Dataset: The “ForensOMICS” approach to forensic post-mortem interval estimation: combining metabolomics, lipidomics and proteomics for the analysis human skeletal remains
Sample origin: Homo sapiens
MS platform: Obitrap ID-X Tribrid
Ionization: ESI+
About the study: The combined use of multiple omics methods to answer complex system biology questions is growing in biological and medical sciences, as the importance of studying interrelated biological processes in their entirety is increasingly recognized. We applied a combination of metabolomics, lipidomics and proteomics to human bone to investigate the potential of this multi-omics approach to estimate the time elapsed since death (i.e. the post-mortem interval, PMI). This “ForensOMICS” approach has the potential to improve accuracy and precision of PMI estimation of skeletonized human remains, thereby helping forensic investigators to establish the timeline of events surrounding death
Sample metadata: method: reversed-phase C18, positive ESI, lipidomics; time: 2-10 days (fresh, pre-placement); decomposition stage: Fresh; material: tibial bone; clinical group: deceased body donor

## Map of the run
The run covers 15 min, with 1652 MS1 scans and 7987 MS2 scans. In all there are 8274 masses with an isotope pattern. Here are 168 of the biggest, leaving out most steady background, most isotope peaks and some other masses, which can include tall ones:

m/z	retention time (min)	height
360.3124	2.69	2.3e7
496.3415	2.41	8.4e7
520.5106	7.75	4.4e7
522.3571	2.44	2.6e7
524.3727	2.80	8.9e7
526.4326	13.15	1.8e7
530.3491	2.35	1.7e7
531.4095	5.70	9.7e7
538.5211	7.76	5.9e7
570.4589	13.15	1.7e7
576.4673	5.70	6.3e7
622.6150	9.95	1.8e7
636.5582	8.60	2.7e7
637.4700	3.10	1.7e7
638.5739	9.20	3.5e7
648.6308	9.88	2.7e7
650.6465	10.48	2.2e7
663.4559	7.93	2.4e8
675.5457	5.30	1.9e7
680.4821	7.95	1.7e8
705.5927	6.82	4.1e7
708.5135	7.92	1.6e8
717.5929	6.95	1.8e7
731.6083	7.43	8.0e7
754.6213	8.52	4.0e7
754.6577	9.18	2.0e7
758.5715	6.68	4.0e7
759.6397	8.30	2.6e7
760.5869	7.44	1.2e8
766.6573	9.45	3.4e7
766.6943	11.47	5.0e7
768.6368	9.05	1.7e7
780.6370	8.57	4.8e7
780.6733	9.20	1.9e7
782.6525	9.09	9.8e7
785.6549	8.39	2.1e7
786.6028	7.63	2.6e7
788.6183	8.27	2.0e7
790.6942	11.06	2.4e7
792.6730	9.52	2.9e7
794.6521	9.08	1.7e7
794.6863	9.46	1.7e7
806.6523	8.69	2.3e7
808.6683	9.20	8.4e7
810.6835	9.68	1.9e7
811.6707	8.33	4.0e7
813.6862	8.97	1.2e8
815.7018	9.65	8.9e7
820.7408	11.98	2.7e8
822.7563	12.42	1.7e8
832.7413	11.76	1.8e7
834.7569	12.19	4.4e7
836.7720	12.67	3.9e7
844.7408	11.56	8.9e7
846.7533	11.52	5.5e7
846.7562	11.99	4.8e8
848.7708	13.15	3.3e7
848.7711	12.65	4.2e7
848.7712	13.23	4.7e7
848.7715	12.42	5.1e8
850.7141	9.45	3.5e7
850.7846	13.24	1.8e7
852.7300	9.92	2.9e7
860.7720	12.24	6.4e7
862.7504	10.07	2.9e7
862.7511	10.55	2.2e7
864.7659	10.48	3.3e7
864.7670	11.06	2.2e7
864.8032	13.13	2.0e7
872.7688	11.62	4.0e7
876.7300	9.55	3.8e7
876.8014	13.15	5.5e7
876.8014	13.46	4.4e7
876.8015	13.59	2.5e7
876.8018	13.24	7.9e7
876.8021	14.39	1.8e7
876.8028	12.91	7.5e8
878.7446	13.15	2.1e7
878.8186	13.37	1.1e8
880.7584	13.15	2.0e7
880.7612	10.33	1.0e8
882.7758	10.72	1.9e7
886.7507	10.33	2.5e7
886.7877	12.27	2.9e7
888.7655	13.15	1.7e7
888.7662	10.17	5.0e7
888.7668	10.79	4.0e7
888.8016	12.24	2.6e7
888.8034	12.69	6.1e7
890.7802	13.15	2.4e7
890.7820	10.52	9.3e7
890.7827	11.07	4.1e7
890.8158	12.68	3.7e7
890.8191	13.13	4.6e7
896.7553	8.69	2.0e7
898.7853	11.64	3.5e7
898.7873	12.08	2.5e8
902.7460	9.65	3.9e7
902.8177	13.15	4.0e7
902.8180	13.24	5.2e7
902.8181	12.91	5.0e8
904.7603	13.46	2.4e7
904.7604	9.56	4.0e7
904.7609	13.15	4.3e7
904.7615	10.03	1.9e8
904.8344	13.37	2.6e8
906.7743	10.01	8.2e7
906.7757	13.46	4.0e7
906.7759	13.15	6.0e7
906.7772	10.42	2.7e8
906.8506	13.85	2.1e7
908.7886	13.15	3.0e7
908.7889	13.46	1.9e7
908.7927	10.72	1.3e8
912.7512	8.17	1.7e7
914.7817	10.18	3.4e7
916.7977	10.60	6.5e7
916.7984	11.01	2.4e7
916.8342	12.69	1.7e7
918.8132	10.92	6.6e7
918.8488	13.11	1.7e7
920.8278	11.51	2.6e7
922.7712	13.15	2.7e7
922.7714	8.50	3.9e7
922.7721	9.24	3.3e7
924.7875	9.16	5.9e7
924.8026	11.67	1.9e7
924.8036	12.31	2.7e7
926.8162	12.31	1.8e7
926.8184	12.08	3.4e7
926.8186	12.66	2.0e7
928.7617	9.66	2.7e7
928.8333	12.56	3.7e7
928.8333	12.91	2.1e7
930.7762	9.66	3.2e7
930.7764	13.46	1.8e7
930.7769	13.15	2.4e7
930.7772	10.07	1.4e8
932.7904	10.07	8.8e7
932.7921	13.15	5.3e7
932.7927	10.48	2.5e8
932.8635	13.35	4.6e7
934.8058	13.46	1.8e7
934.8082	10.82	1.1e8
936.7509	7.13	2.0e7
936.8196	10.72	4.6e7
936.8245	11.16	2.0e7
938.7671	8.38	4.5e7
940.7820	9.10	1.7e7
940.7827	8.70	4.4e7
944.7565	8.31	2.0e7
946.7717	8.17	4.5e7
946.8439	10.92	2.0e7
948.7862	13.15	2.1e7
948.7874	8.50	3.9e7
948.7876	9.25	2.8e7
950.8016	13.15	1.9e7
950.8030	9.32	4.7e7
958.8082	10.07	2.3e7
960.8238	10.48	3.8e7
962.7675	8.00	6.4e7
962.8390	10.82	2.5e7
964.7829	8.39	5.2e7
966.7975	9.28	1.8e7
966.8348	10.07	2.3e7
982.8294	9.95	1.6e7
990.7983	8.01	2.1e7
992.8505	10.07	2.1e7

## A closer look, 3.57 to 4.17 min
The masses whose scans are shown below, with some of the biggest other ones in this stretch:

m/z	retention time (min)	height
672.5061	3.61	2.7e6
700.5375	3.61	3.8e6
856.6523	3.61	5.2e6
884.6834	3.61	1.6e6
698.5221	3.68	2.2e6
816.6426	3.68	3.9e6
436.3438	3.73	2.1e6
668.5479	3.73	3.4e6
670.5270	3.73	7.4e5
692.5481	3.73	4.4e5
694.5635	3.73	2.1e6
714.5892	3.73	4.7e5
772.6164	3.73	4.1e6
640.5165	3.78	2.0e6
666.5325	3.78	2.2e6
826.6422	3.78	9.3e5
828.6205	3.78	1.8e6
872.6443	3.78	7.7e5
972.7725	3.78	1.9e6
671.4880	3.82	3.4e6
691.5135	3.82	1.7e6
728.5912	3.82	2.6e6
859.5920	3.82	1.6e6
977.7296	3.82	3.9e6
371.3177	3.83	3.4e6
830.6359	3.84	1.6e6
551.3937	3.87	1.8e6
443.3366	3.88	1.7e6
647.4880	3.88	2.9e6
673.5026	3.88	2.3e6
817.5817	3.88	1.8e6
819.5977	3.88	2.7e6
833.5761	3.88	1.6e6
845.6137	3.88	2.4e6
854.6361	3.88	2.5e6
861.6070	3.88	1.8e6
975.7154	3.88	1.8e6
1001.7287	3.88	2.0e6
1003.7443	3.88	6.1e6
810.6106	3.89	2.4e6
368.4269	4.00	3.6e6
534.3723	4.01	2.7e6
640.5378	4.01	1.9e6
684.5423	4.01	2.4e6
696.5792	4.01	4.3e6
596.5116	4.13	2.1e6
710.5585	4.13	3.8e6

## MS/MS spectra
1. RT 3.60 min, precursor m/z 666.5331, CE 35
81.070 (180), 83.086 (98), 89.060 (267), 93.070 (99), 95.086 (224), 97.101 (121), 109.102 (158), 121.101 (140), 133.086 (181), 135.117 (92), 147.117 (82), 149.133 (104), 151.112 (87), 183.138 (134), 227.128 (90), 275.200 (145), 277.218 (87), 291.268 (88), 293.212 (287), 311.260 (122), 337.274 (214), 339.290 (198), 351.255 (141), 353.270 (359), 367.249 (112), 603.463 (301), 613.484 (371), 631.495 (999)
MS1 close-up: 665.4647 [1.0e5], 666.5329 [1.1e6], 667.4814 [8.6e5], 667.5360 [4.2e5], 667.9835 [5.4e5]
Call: Best ion formula, uncertain: C39H72NO7+.
Assigned peaks: m/z 631.495 C39H67O6+ loss of H2O + NH3; m/z 613.484 C39H65O5+ loss of 2 H2O + NH3; m/z 603.463 C37H63O6+; m/z 367.249 C21H35O5+; m/z 353.270 C21H37O4+; m/z 351.255 C24H33NO+•; m/z 339.290 C21H39O3+; m/z 337.274 C21H37O3+; m/z 311.260 C22H33N+•; m/z 293.212 C18H29O3+; m/z 291.268 C20H35O+; m/z 275.200 C18H27O2+; m/z 227.128 C12H19O4+; m/z 183.138 C11H19O2+; m/z 151.112 C10H15O+; m/z 149.133 C11H17+; m/z 147.117 C11H15+; m/z 109.102 C8H13+; m/z 97.101 C7H13+; m/z 95.086 C7H11+; m/z 93.070 C7H9+; m/z 83.086 C6H11+; m/z 81.070 C6H9+

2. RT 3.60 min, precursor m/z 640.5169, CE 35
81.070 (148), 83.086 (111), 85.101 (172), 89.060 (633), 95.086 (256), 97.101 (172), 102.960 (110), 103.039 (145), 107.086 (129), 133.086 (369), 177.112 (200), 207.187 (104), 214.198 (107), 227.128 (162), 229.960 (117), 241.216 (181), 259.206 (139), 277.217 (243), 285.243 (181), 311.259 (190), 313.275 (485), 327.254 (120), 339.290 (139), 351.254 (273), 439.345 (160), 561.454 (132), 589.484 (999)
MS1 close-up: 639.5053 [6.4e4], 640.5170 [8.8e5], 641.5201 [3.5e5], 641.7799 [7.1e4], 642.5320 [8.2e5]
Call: Ion C37H70NO7+, likely [M+NH4]+ of C37H66O7; structure open.
Assigned peaks: m/z 561.454 C35H61O5+; m/z 351.254 C21H35O4+; m/z 339.290 C21H39O3+; m/z 327.254 C19H35O4+; m/z 313.275 C19H37O3+; m/z 311.259 C19H35O3+; m/z 285.243 C17H33O3+; m/z 277.217 C18H29O2+; m/z 259.206 C18H27O+; m/z 241.216 C15H29O2+; m/z 227.128 C12H19O4+; m/z 107.086 C8H11+; m/z 103.039 C4H7O3+; m/z 97.101 C7H13+; m/z 95.086 C7H11+; m/z 85.101 C6H13+; m/z 83.086 C6H11+; m/z 81.070 C6H9+

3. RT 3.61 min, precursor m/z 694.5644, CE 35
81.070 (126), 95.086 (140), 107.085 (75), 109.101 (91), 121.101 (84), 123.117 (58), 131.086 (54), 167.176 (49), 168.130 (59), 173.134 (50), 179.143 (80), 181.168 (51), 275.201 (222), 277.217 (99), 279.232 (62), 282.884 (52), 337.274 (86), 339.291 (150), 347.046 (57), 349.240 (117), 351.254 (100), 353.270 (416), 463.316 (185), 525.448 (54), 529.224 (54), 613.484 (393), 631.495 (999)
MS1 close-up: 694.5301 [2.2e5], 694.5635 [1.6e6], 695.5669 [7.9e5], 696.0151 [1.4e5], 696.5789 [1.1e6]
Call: Candidate ion formulas, none certain: C41H76NO7+, score 0.85. If right, neutral C41H75NO7, [M+H]+. If C41H76NO7+: assigned product ions: 631.495 C39H67O6+, 613.484 C39H65O5+, 353.270 C21H37O4+, 351.254 C21H35O4+, 339.291 C21H39O3+, 337.274 C21H37O3+, 279.232 C18H31O2+, 277.217 C18H29O2+, 275.201 C18H27O2+, 179.143 C12H19O+, 131.086 C10H11+, 123.117 C9H15+, 109.101 C8H13+, 107.085 C8H11+, 95.086 C7H11+, 81.070 C6H9+. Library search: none.

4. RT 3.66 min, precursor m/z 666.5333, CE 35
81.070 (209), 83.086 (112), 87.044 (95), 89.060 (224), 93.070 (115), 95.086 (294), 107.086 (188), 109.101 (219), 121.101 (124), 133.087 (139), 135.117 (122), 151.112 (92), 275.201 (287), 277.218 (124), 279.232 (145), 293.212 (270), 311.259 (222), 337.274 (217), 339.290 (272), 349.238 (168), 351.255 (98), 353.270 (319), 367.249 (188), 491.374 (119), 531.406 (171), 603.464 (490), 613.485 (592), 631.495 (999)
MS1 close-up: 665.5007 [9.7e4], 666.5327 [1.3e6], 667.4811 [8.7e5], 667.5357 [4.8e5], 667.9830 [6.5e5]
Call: Best ion formula, uncertain: C39H72NO7+.
Assigned peaks: m/z 631.495 C39H67O6+ loss of H2O + NH3; m/z 613.485 C39H65O5+ loss of 2 H2O + NH3; m/z 603.464 C37H63O6+; m/z 491.374 C30H51O5+ loss of C9H21NO2; m/z 367.249 C21H35O5+; m/z 353.270 C21H37O4+; m/z 351.255 C21H35O4+; m/z 349.238 C21H33O4+; m/z 339.290 C21H39O3+; m/z 337.274 C21H37O3+; m/z 311.259 C19H35O3+; m/z 293.212 C18H29O3+; m/z 279.232 C18H31O2+; m/z 277.218 C18H29O2+; m/z 275.201 C18H27O2+; m/z 151.112 C10H15O+; m/z 109.101 C8H13+; m/z 107.086 C8H11+; m/z 95.086 C7H11+; m/z 93.070 C7H9+; m/z 87.044 C4H7O2+; m/z 83.086 C6H11+; m/z 81.070 C6H9+

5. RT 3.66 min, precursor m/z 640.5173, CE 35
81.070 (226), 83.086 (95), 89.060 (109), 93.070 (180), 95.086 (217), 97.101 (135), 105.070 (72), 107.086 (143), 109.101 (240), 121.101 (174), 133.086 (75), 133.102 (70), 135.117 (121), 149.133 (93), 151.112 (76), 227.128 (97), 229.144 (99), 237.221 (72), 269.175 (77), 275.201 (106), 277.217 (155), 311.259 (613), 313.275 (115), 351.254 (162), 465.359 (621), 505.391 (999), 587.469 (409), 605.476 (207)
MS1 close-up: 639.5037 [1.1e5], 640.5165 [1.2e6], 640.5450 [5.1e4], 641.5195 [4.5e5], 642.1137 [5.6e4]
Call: Best ion formula, uncertain: C37H70NO7+.
Assigned peaks: m/z 605.476 C37H65O6+ loss of H2O + NH3; m/z 587.469 C37H63O5+ loss of 2 H2O + NH3; m/z 465.359 C28H49O5+ loss of C9H21NO2; m/z 351.254 C21H35O4+; m/z 313.275 C19H37O3+; m/z 311.259 C19H35O3+; m/z 277.217 C18H29O2+; m/z 275.201 C18H27O2+; m/z 269.175 C15H25O4+; m/z 237.221 C16H29O+; m/z 229.144 C12H21O4+; m/z 227.128 C12H19O4+; m/z 151.112 C10H15O+; m/z 149.133 C11H17+; m/z 133.102 C10H13+; m/z 109.101 C8H13+; m/z 107.086 C8H11+; m/z 105.070 C8H9+; m/z 97.101 C7H13+; m/z 95.086 C7H11+; m/z 93.070 C7H9+; m/z 83.086 C6H11+; m/z 81.070 C6H9+

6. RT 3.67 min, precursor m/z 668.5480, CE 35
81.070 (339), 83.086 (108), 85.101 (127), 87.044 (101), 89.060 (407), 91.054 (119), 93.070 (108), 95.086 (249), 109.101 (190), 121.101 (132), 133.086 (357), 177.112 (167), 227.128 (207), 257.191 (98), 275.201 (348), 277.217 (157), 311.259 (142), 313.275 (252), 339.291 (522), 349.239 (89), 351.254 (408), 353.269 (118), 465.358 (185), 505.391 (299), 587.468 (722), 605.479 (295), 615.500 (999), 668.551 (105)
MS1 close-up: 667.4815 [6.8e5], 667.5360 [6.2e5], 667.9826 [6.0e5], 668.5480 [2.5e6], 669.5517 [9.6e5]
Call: Ion C39H74NO7+, likely [M+NH4]+ of C39H70O7; structure open.
Assigned peaks: m/z 668.551 C39H74NO7+ precursor; m/z 615.500 C39H67O5+ loss of 2 H2O + NH3; m/z 605.479 C37H65O6+; m/z 587.468 C37H63O5+; m/z 465.358 C28H49O5+; m/z 353.269 C21H37O4+; m/z 351.254 C21H35O4+; m/z 339.291 C21H39O3+; m/z 313.275 C19H37O3+; m/z 311.259 C19H35O3+; m/z 277.217 C18H29O2+; m/z 275.201 C18H27O2+; m/z 257.191 C18H25O+; m/z 227.128 C12H19O4+; m/z 109.101 C8H13+; m/z 95.086 C7H11+; m/z 93.070 C7H9+; m/z 91.054 C7H7+; m/z 87.044 C4H7O2+; m/z 85.101 C6H13+; m/z 83.086 C6H11+; m/z 81.070 C6H9+

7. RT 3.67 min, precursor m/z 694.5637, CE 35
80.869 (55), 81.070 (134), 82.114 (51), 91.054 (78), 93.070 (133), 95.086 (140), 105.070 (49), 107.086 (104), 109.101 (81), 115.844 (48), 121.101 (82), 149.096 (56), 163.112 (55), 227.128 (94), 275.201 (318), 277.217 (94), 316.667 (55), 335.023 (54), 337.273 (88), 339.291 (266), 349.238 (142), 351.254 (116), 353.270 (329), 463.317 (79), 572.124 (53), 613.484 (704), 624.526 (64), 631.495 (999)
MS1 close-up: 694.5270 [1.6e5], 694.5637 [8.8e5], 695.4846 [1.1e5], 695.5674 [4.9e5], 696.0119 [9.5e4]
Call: Formula only (level 4): C41H75NO7, [M+H]+.
Assigned peaks: m/z 631.495 C39H67O6+; m/z 613.484 C39H65O5+; m/z 353.270 C21H37O4+; m/z 351.254 C21H35O4+; m/z 349.238 C21H33O4+; m/z 339.291 C21H39O3+; m/z 337.273 C21H37O3+; m/z 277.217 C18H29O2+; m/z 275.201 C18H27O2+; m/z 227.128 C12H19O4+; m/z 163.112 C11H15O+; m/z 149.096 C10H13O+; m/z 109.101 C8H13+; m/z 107.086 C8H11+; m/z 105.070 C8H9+; m/z 95.086 C7H11+; m/z 93.070 C7H9+; m/z 91.054 C7H7+; m/z 81.070 C6H9+

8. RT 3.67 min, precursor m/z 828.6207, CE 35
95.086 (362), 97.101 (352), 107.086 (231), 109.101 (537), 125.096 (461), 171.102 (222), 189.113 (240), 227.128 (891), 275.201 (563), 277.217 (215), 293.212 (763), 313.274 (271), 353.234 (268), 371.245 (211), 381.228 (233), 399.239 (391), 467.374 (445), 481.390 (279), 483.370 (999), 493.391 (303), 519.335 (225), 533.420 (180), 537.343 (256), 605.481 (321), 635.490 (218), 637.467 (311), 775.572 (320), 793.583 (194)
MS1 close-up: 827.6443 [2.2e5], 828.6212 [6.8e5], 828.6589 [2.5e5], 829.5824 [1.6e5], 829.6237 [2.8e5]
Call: Losses from the precursor: H2O + NH3 to 793.583. Small ions: 171.102 C9H15O3+, 125.096 C8H13O+, 109.101 C8H13+, 107.086 C8H11+, 97.101 C7H13+, 95.086 C7H11+. Formula: undetermined. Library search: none.

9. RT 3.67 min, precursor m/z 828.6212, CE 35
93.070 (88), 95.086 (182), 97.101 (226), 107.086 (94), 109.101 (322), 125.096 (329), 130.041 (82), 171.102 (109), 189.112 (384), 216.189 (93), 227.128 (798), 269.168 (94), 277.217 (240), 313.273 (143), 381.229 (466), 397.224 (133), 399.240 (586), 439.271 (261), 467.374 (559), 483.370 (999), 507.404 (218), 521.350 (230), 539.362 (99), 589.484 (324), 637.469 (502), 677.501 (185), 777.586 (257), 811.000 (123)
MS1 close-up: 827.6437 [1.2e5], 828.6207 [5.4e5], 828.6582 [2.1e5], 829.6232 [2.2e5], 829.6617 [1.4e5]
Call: Small ions: 171.102 C9H15O3+, 125.096 C8H13O+, 109.101 C8H13+, 107.086 C8H11+, 97.101 C7H13+, 95.086 C7H11+, 93.070 C7H9+. Formula: undetermined. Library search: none.

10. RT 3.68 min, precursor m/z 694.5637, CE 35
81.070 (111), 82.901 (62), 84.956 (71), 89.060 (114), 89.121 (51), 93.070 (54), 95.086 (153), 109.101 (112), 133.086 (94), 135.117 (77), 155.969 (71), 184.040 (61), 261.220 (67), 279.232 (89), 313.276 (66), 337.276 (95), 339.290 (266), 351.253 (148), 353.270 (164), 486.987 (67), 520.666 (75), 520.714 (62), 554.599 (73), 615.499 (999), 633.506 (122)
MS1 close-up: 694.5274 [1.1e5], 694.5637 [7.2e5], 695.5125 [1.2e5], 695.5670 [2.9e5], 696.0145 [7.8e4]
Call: Candidate ion formulas, none certain: C41H76NO7+, score 0.76. If right, neutral C41H75NO7, [M+H]+. If C41H76NO7+: fragments: 615.499 C39H67O5+, 353.270 C21H37O4+, 351.253 C21H35O4+, 339.290 C21H39O3+, 279.232 C18H31O2+, 184.040 C11H6NO2+, 109.101 C8H13+, 95.086 C7H11+, 93.070 C7H9+, 81.070 C6H9+. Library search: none.

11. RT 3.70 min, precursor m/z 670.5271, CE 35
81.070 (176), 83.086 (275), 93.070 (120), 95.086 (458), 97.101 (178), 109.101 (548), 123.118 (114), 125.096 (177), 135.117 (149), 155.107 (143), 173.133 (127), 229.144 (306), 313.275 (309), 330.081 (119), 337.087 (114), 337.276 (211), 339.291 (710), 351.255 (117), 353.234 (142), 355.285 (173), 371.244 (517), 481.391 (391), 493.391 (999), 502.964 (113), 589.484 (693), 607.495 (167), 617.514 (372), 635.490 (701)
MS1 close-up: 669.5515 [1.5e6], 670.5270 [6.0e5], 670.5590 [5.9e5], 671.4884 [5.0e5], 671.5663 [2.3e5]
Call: The ion is C38H72NO8+.
Assigned peaks: m/z 635.490 C38H67O7+ loss of H2O + NH3; m/z 607.495 C37H67O6+ loss of CH5NO2; m/z 589.484 C37H65O5+; m/z 493.391 C30H53O5+ loss of C8H19NO3; m/z 481.391 C29H53O5+ loss of C9H19NO3; m/z 371.244 C20H35O6+; m/z 355.285 C21H39O4+; m/z 353.234 C20H33O5+; m/z 351.255 C21H35O4+; m/z 339.291 C21H39O3+; m/z 337.276 C24H35N+•; m/z 313.275 C19H37O3+; m/z 229.144 C12H21O4+; m/z 173.133 C13H17+; m/z 155.107 C9H15O2+; m/z 125.096 C8H13O+; m/z 123.118 C9H15+; m/z 109.101 C8H13+; m/z 97.101 C7H13+; m/z 95.086 C7H11+; m/z 93.070 C7H9+; m/z 83.086 C6H11+; m/z 81.070 C6H9+

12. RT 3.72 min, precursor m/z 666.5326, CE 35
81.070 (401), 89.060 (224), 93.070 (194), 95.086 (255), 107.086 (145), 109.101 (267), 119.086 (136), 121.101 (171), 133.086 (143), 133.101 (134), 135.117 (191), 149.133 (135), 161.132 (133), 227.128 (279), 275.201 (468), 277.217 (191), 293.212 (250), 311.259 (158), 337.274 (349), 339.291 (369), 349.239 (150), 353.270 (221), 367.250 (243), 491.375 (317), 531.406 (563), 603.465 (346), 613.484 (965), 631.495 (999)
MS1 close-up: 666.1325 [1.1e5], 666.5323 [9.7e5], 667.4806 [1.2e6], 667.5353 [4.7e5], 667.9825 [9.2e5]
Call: Best ion formula, uncertain: C39H72NO7+.
Assigned peaks: m/z 631.495 C39H67O6+ loss of H2O + NH3; m/z 613.484 C39H65O5+ loss of 2 H2O + NH3; m/z 603.465 C37H63O6+; m/z 491.375 C30H51O5+ loss of C9H21NO2; m/z 367.250 C21H35O5+; m/z 353.270 C21H37O4+; m/z 349.239 C21H33O4+; m/z 339.291 C21H39O3+; m/z 337.274 C21H37O3+; m/z 311.259 C19H35O3+; m/z 293.212 C18H29O3+; m/z 277.217 C18H29O2+; m/z 275.201 C18H27O2+; m/z 227.128 C12H19O4+; m/z 161.132 C12H17+; m/z 149.133 C11H17+; m/z 133.101 C10H13+; m/z 119.086 C9H11+; m/z 109.101 C8H13+; m/z 107.086 C8H11+; m/z 95.086 C7H11+; m/z 93.070 C7H9+; m/z 81.070 C6H9+

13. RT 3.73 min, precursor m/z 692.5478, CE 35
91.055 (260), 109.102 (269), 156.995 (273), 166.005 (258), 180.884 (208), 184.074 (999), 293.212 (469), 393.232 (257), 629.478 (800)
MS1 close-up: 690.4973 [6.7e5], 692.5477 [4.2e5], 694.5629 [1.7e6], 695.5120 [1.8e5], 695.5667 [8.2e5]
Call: Small ions: 109.102 C8H13+, 91.055 C7H7+. Formula: undetermined. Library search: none.

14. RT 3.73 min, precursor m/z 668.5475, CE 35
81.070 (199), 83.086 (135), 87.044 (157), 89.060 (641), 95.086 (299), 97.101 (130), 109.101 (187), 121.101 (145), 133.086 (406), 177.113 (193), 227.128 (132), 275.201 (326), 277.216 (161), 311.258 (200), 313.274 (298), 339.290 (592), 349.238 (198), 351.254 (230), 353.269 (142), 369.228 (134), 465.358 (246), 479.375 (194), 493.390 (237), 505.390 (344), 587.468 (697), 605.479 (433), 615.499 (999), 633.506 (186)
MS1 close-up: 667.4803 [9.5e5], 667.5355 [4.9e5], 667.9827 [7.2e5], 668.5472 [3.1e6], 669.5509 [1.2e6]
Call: Ion C39H74NO7+, likely [M+NH4]+ of C39H70O7; structure open.
Assigned peaks: m/z 615.499 C39H67O5+ loss of 2 H2O + NH3; m/z 605.479 C37H65O6+; m/z 587.468 C37H63O5+; m/z 493.390 C30H53O5+ loss of C9H21NO2; m/z 479.375 C29H51O5+ loss of C10H23NO2; m/z 465.358 C28H49O5+; m/z 369.228 C20H33O6+; m/z 353.269 C21H37O4+; m/z 351.254 C21H35O4+; m/z 349.238 C21H33O4+; m/z 339.290 C21H39O3+; m/z 313.274 C19H37O3+; m/z 311.258 C19H35O3+; m/z 277.216 C18H29O2+; m/z 275.201 C18H27O2+; m/z 227.128 C12H19O4+; m/z 109.101 C8H13+; m/z 97.101 C7H13+; m/z 95.086 C7H11+; m/z 87.044 C4H7O2+; m/z 83.086 C6H11+; m/z 81.070 C6H9+

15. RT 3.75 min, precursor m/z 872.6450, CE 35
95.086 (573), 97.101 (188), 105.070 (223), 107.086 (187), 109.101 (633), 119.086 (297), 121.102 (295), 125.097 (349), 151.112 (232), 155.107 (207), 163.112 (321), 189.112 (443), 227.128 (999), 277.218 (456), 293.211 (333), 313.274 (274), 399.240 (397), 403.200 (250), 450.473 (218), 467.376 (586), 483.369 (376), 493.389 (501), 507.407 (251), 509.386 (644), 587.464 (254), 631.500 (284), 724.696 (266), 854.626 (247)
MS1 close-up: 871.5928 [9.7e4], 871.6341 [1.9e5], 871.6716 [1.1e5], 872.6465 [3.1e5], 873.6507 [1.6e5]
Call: Small ions: 163.112 C11H15O+, 155.107 C9H15O2+, 151.112 C10H15O+, 125.097 C8H13O+, 119.086 C9H11+, 109.101 C8H13+, 107.086 C8H11+, 105.070 C8H9+, 97.101 C7H13+, 95.086 C7H11+. Formula: undetermined. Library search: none.

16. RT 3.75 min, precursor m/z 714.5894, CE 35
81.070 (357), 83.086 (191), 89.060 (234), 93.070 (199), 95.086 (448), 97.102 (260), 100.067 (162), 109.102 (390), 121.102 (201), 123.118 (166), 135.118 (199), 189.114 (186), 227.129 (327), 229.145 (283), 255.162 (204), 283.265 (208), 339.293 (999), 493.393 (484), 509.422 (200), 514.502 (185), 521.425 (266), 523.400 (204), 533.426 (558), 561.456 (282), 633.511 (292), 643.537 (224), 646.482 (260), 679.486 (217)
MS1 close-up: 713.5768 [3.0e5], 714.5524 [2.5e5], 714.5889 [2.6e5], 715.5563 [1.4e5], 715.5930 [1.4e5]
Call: Small ions: 97.102 C7H13+, 95.086 C7H11+, 93.070 C7H9+, 89.060 C4H9O2+, 83.086 C6H11+, 81.070 C6H9+. Formula: undetermined. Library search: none.

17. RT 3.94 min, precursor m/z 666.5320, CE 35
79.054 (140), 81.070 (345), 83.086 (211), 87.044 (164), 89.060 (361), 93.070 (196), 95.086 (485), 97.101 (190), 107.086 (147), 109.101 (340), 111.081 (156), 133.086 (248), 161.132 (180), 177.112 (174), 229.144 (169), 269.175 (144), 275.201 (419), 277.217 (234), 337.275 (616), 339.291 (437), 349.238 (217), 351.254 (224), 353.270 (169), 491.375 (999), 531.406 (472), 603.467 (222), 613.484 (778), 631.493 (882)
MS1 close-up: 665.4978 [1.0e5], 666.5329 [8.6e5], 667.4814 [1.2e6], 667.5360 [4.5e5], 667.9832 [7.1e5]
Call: Best ion formula, uncertain: C39H72NO7+.
Ranked candidates for C39H68O7 [M+NH4]+: Uvaricin, CCCCCCCCCCC(OC(C)=O)C1CCC(C2CCC(C(O)CCCCCCCCCCCCC3=CC(C)OC3=O)O2)O1, p=0.12; other, p=0.88
Assigned peaks: m/z 631.493 C39H67O6+ loss of H2O + NH3; m/z 613.484 C39H65O5+ loss of 2 H2O + NH3; m/z 491.375 C30H51O5+ loss of C9H21NO2; m/z 353.270 C21H37O4+; m/z 351.254 C21H35O4+; m/z 349.238 C21H33O4+; m/z 339.291 C21H39O3+; m/z 337.275 C21H37O3+; m/z 277.217 C18H29O2+; m/z 275.201 C18H27O2+; m/z 269.175 C15H25O4+; m/z 229.144 C12H21O4+; m/z 161.132 C12H17+; m/z 111.081 C7H11O+; m/z 109.101 C8H13+; m/z 107.086 C8H11+; m/z 97.101 C7H13+; m/z 95.086 C7H11+; m/z 93.070 C7H9+; m/z 87.044 C4H7O2+; m/z 83.086 C6H11+; m/z 81.070 C6H9+; m/z 79.054 C6H7+

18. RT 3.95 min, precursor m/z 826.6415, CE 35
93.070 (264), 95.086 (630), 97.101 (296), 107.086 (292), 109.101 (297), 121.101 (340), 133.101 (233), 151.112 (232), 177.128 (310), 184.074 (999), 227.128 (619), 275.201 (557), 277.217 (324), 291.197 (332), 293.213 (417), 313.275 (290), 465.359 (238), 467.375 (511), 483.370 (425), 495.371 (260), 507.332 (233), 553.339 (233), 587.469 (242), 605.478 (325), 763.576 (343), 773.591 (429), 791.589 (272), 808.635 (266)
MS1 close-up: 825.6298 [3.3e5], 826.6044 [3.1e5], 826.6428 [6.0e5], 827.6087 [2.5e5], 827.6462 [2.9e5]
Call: Small ions: 151.112 C10H15O+, 133.101 C10H13+, 109.101 C8H13+, 107.086 C8H11+, 97.101 C7H13+, 95.086 C7H11+, 93.070 C7H9+. Formula: undetermined. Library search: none.

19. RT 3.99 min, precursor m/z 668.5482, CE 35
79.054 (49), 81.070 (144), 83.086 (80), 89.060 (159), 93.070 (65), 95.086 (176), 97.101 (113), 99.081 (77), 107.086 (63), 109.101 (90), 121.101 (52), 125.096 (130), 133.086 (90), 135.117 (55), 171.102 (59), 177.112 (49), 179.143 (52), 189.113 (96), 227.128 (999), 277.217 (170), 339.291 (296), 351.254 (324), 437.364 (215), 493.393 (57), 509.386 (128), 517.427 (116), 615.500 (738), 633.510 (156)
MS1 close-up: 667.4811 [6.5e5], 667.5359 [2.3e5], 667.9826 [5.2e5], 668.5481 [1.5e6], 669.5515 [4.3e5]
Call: Best ion formula, uncertain: C39H74NO7+.
Assigned peaks: m/z 633.510 C39H69O6+ loss of H2O + NH3; m/z 615.500 C39H67O5+ loss of 2 H2O + NH3; m/z 509.386 C30H53O6+ loss of C9H21NO; m/z 437.364 C27H49O4+; m/z 351.254 C21H35O4+; m/z 339.291 C21H39O3+; m/z 277.217 C18H29O2+; m/z 227.128 C12H19O4+; m/z 189.113 C9H17O4+; m/z 179.143 C12H19O+; m/z 171.102 C9H15O3+; m/z 125.096 C8H13O+; m/z 109.101 C8H13+; m/z 107.086 C8H11+; m/z 99.081 C6H11O+; m/z 97.101 C7H13+; m/z 95.086 C7H11+; m/z 93.070 C7H9+; m/z 83.086 C6H11+; m/z 81.070 C6H9+; m/z 79.054 C6H7+

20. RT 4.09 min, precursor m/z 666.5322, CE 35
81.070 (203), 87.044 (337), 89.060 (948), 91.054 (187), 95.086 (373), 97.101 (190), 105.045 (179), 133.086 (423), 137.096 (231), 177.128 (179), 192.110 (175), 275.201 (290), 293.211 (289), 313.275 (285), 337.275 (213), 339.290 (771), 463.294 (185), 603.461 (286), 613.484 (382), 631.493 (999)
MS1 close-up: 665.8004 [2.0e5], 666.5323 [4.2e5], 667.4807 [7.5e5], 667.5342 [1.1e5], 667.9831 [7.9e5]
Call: Best ion formula, uncertain: C39H72NO7+. This scan alone may not settle the call.
Ranked candidates for C39H68O7 [M+NH4]+: Uvaricin, CCCCCCCCCCC(OC(C)=O)C1CCC(C2CCC(C(O)CCCCCCCCCCCCC3=CC(C)OC3=O)O2)O1, p=0.20; other, p=0.80
Assigned peaks: m/z 631.493 C39H67O6+ loss of H2O + NH3; m/z 613.484 C39H65O5+ loss of 2 H2O + NH3; m/z 603.461 C37H63O6+; m/z 339.290 C21H39O3+; m/z 337.275 C21H37O3+; m/z 313.275 C19H37O3+; m/z 293.211 C18H29O3+; m/z 275.201 C18H27O2+; m/z 177.128 C12H17O+; m/z 137.096 C9H13O+; m/z 97.101 C7H13+; m/z 95.086 C7H11+; m/z 91.054 C7H7+; m/z 87.044 C4H7O2+; m/z 81.070 C6H9+

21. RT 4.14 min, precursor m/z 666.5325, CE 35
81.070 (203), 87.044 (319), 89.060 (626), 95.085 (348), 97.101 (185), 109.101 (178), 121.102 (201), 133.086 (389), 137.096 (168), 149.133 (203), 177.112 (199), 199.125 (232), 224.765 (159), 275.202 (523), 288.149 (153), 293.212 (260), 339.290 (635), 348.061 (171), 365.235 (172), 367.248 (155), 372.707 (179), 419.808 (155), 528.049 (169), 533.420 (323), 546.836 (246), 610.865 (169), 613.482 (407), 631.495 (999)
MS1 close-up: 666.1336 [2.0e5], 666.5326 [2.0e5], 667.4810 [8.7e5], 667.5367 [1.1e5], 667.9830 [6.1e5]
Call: Best ion formula, uncertain: C39H72NO7+. This scan alone may not settle the call.
Ranked candidates for C39H68O7 [M+NH4]+: Uvaricin, CCCCCCCCCCC(OC(C)=O)C1CCC(C2CCC(C(O)CCCCCCCCCCCCC3=CC(C)OC3=O)O2)O1, p=0.20; other, p=0.80
Assigned peaks: m/z 631.495 C39H67O6+ loss of H2O + NH3; m/z 613.482 C39H65O5+ loss of 2 H2O + NH3; m/z 533.420 C33H57O5+ loss of C6H15NO2; m/z 367.248 C21H35O5+; m/z 365.235 C24H31NO2+•; m/z 339.290 C21H39O3+; m/z 293.212 C18H29O3+; m/z 275.202 C18H27O2+; m/z 149.133 C11H17+; m/z 137.096 C9H13O+; m/z 109.101 C8H13+; m/z 97.101 C7H13+; m/z 95.085 C7H11+; m/z 87.044 C4H7O2+; m/z 81.070 C6H9+

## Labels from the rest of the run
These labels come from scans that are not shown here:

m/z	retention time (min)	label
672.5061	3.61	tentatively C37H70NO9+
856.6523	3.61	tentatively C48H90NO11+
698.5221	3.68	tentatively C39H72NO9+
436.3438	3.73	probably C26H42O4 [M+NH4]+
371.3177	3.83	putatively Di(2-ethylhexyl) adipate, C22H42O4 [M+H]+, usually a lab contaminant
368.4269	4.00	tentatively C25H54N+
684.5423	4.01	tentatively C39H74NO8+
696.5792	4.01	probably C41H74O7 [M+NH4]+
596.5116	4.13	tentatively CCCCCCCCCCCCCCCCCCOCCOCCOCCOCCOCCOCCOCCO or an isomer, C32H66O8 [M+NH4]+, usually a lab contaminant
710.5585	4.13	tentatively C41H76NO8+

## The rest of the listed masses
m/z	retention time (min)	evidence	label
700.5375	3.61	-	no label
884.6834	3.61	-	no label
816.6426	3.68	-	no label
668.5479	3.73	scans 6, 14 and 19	probably C39H70O7 [M+NH4]+
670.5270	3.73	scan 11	C38H72NO8+
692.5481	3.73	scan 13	no label
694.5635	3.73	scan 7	probably C41H75NO7 [M+H]+
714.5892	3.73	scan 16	no label
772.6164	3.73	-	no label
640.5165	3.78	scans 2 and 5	probably C37H66O7 [M+NH4]+
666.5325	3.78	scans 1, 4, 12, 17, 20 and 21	tentatively C39H72NO7+
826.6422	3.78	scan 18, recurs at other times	no label (perhaps background, or a peak's tail)
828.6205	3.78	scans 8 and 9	no label
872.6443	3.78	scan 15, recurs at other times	no label (perhaps background, or a peak's tail)
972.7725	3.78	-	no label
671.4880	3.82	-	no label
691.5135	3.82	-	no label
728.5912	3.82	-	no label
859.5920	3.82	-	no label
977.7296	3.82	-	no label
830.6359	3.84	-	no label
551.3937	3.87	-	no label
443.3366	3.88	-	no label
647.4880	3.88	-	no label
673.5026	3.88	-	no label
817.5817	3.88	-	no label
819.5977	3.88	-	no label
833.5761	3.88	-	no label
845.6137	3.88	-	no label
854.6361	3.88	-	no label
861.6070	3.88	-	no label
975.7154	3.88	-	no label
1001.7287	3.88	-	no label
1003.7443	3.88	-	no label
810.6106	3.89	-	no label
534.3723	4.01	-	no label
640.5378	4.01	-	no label